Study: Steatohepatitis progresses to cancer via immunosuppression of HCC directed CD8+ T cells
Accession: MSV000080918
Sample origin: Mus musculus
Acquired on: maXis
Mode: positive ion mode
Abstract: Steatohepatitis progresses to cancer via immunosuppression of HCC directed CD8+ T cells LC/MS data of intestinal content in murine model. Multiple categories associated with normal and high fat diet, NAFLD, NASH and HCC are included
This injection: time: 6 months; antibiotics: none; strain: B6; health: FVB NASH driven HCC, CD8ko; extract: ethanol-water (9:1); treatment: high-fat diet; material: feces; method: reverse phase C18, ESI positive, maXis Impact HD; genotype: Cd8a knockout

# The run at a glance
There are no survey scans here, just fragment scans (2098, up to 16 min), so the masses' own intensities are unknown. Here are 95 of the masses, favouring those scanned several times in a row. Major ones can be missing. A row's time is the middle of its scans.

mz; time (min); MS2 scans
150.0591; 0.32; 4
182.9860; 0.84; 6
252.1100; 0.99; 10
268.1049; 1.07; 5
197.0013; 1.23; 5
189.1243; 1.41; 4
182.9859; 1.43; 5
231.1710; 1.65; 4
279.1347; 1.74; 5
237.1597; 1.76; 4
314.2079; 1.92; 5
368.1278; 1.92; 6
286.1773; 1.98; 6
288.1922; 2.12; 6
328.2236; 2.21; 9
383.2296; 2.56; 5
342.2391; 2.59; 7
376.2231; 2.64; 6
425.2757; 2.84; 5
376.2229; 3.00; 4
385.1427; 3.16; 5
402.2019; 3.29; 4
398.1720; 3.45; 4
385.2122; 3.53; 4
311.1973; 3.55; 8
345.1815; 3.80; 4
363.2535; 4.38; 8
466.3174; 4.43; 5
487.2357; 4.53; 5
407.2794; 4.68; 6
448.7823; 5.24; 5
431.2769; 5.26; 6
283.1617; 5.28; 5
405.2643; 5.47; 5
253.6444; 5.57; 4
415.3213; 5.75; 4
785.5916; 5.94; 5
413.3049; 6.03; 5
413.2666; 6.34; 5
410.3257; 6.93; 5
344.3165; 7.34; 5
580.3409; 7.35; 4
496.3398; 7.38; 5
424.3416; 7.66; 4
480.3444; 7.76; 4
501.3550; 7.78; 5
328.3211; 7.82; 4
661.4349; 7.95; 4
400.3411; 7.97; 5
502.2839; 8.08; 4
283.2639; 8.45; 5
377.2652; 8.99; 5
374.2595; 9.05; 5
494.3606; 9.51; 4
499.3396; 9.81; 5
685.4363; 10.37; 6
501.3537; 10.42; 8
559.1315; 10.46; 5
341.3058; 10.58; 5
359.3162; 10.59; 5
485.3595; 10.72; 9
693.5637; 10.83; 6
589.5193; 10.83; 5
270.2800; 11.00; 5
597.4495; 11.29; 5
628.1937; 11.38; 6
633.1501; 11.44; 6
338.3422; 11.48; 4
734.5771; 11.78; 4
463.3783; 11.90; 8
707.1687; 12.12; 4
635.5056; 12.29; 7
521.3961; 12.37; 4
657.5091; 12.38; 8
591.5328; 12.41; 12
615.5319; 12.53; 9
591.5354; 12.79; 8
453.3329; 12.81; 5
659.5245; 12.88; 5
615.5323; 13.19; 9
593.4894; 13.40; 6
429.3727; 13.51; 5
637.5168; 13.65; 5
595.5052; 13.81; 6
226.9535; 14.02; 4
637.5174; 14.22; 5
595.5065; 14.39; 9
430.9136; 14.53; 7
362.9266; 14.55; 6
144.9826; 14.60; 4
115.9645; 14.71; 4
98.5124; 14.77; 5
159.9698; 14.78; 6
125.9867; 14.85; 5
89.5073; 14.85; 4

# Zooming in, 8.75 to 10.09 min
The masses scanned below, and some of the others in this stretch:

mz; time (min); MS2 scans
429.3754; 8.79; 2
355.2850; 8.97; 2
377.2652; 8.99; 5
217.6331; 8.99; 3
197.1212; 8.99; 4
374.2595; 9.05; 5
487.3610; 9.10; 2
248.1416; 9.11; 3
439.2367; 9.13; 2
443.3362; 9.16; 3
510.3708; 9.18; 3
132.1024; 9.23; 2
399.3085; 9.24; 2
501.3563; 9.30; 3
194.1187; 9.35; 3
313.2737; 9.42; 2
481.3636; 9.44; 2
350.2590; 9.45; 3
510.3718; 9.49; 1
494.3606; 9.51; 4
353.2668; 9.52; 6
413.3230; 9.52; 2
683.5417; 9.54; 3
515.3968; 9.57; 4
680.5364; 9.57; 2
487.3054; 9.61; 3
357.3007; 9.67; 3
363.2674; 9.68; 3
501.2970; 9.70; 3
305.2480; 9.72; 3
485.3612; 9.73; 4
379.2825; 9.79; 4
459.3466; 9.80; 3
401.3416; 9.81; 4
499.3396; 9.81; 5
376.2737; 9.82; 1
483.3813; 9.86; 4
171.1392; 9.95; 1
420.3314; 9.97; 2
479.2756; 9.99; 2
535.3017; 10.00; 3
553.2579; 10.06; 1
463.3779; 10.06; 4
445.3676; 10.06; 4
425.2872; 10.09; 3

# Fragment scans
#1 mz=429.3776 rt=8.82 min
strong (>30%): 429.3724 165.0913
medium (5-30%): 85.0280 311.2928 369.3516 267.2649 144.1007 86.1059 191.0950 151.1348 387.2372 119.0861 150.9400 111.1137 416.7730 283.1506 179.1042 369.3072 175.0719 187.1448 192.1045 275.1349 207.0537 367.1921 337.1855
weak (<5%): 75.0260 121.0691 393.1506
Ion formula probably C29H49O2+. A better scan would help confirm this. Confidence 0.80.

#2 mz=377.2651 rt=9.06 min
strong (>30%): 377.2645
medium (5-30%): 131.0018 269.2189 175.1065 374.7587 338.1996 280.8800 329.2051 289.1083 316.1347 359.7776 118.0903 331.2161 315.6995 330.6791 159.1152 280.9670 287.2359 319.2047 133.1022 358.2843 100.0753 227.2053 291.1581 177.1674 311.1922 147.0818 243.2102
Ion formula probably C21H38NaO4+. A better scan would help confirm this. Some main peaks are unassigned, so the spectrum may be mixed.

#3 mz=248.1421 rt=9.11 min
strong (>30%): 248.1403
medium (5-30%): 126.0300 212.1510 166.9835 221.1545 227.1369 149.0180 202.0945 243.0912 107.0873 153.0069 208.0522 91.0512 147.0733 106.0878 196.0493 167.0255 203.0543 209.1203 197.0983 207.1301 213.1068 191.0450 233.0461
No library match. No formula scored well. Losses from the precursor: H2O + NH3 to 213.1068. Low-mass fragments fit 106.0878 C4H12NO2+.

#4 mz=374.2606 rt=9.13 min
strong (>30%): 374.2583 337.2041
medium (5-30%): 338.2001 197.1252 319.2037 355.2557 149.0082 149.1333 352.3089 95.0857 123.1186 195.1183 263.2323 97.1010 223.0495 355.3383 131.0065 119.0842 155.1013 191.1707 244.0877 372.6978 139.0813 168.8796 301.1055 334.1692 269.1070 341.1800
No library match. No formula scored well. Low-mass fragments fit 149.1333 C11H17+, 97.1010 C7H13+.

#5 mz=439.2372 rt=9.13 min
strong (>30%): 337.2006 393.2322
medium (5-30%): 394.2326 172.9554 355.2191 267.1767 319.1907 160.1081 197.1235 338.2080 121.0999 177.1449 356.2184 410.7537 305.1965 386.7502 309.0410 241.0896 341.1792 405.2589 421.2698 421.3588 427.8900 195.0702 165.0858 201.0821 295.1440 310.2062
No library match. Candidate ion formulas, none certain: C21H35N4O4S+ 0.09. Losses from the precursor: CH2O2 to 393.2322.

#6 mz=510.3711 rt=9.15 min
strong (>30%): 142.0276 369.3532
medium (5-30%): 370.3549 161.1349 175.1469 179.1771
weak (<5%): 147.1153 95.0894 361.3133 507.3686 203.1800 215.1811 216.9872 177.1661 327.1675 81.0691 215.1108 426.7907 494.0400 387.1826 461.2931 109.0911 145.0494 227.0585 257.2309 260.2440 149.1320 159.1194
Likely CC(C)CCCC(C)C1CCC2C3CC=C4CC(OP(=O)(O)OCCN)CCC4(C)C3CCC12C or a close isomer (C29H52NO4P, [M+H]+). Confidence 0.74. Class: Steroids and steroid derivatives.
Possible structures for C29H52NO4P [M+H]+ (probability):
  0.34 CC(C)CCCC(C)C1CCC2C3CC=C4CC(OP(=O)(O)OCCN)CCC4(C)C3CCC12C
  0.66 something else

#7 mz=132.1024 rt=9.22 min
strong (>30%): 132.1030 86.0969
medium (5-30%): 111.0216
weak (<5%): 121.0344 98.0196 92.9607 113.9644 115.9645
[M+H]+ of C6H13NO2; a weak lead is Leucine, CC(C)CC(N)C(=O)O or something close to it. Confidence 0.52. Class: Carboxylic acids and derivatives. A better scan would help confirm this.

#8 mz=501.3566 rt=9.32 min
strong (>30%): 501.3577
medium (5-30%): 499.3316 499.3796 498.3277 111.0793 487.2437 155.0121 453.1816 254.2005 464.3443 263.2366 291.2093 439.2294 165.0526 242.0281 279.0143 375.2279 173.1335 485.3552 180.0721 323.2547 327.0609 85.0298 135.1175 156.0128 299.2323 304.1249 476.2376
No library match. No formula scored well. Low-mass fragments fit 135.1175 C10H15+, 85.0298 C4H5O2+.

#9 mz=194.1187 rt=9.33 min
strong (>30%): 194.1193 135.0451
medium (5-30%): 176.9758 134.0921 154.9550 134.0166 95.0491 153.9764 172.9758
Assigned product ions: 135.0451 C8H7O2+, 95.0491 C6H7O+. Ion formula probably C11H16NO2+.

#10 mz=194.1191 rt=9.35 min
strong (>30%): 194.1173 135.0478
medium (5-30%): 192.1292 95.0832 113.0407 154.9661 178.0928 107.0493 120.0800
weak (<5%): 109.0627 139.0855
Ion formula probably C11H16NO2+.

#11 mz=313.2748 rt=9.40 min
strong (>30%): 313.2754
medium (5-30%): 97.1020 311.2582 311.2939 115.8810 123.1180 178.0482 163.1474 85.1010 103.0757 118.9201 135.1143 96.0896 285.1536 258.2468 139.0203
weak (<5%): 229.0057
Ion formula probably C19H37O3+. A better scan would help confirm this.

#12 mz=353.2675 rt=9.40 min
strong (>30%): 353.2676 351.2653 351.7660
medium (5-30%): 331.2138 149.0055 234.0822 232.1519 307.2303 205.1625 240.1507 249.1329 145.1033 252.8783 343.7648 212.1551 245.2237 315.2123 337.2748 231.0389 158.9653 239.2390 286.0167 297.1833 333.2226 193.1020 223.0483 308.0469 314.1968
The ion is C19H38NaO4+. Another ion of the same compound would help confirm this. Some main peaks are unassigned, so the spectrum may be mixed.

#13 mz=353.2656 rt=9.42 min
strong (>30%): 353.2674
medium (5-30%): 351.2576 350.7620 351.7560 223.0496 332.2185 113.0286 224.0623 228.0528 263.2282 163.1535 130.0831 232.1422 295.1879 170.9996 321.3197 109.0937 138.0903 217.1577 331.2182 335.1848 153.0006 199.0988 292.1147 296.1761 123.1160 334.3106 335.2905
The ion is C19H38NaO4+. Another ion of the same compound would help confirm this.

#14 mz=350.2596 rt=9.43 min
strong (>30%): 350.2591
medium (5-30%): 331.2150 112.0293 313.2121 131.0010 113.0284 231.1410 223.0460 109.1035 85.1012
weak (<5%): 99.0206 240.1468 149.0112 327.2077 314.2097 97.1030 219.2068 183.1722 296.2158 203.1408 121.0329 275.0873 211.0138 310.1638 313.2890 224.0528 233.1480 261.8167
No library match. No formula scored well. Low-mass fragments fit 85.1012 C6H13+.

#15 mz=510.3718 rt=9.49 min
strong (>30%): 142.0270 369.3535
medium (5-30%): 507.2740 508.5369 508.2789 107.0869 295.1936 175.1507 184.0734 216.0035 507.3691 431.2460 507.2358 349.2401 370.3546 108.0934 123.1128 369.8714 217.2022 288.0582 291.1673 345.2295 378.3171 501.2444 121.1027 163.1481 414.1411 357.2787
Ion formula probably C29H53NO4P+. A better scan would help confirm this. Confidence 0.77.

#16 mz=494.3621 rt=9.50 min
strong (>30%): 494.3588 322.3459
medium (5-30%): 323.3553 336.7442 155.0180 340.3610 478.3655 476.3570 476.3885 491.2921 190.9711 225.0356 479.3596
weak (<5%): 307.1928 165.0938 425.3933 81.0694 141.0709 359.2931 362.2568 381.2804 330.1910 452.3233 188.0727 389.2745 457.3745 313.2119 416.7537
The ion is C25H53NO6P+. A better scan would help confirm this.

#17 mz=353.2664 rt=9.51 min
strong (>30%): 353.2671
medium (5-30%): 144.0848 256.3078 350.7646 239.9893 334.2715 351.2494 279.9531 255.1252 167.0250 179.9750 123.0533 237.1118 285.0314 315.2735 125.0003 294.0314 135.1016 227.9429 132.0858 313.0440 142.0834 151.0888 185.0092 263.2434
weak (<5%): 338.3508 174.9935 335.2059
The ion is C19H38NaO4+. Another ion of the same compound would help confirm this.

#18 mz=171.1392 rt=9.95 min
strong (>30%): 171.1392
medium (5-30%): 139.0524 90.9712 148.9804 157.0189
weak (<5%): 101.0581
Ion formula probably C10H19O2+. May be an in-source fragment.

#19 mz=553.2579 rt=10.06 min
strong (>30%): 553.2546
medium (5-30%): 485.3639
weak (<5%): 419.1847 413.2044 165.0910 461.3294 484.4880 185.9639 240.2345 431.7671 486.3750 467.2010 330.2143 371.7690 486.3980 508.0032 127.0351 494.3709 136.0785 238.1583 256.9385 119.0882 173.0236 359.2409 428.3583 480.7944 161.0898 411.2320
Ion formula probably C33H38NaO6+. Another ion of the same compound would help confirm this.

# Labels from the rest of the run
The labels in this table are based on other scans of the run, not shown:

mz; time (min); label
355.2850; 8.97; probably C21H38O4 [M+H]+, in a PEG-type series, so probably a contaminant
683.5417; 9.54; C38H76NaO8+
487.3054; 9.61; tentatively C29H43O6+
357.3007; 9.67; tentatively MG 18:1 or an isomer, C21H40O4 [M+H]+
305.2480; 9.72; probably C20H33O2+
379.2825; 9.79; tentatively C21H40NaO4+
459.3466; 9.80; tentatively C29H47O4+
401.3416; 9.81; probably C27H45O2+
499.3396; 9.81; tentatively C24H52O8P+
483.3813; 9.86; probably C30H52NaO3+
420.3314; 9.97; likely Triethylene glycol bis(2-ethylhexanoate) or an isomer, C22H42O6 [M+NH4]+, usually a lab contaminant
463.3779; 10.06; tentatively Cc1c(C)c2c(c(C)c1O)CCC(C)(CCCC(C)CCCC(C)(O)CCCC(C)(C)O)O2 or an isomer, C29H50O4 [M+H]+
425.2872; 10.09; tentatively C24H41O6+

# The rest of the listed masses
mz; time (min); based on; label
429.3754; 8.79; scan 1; tentatively C29H49O2+
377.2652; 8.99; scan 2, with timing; probably [M+Na]+ of the molecule that gives 355.2850 (C21H38O4), in a PEG-type series, so probably a contaminant
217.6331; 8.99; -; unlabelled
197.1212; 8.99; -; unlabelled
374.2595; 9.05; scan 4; unlabelled
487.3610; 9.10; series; likely a PEG-type polymer or detergent, one of a series 44.026 Da apart in neutral mass
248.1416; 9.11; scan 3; unlabelled
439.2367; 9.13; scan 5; unlabelled
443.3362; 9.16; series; likely a PEG-type polymer or detergent, one of a series 44.026 Da apart in neutral mass
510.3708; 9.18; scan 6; likely CC(C)CCCC(C)C1CCC2C3CC=C4CC(OP(=O)(O)OCCN)CCC4(C)C3CCC12C or an isomer, C29H52NO4P [M+H]+
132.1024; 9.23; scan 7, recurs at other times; tentatively Leucine or an isomer, C6H13NO2 [M+H]+ (perhaps background, or a peak's tail)
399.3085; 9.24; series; likely a PEG-type polymer or detergent, one of a series 44.026 Da apart in neutral mass
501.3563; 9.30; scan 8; unlabelled
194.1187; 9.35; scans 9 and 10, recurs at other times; tentatively C11H16NO2+ (perhaps background, or a peak's tail)
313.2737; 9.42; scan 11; tentatively C19H37O3+
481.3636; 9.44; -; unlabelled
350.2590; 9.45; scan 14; unlabelled
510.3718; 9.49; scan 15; tentatively C29H53NO4P+
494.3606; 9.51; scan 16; probably C25H53NO6P+
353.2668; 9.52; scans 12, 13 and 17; probably C19H38NaO4+ (the spectrum may be mixed)
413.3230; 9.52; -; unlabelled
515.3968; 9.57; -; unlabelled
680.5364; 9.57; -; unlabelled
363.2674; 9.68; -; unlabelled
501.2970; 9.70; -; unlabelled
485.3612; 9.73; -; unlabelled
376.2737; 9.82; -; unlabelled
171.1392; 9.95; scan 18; tentatively C10H19O2+
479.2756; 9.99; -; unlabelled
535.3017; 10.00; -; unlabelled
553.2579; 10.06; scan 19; tentatively C33H38NaO6+
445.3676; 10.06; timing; probably [M+H-H2O]+ of the molecule that gives 463.3779 (C29H50O4)

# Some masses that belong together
- At 8.97 min, 2 masses probably come from one molecule, C21H38O4, in a PEG-type series, so probably a contaminant: 355.2850 [M+H]+ and 377.2652 [M+Na]+.
- At 10.06 min, 2 masses probably come from one molecule, tentatively Cc1c(C)c2c(c(C)c1O)CCC(C)(CCCC(C)CCCC(C)(O)CCCC(C)(C)O)O2 or an isomer (C29H50O4): 463.3779 [M+H]+ and 445.3676 [M+H-H2O]+.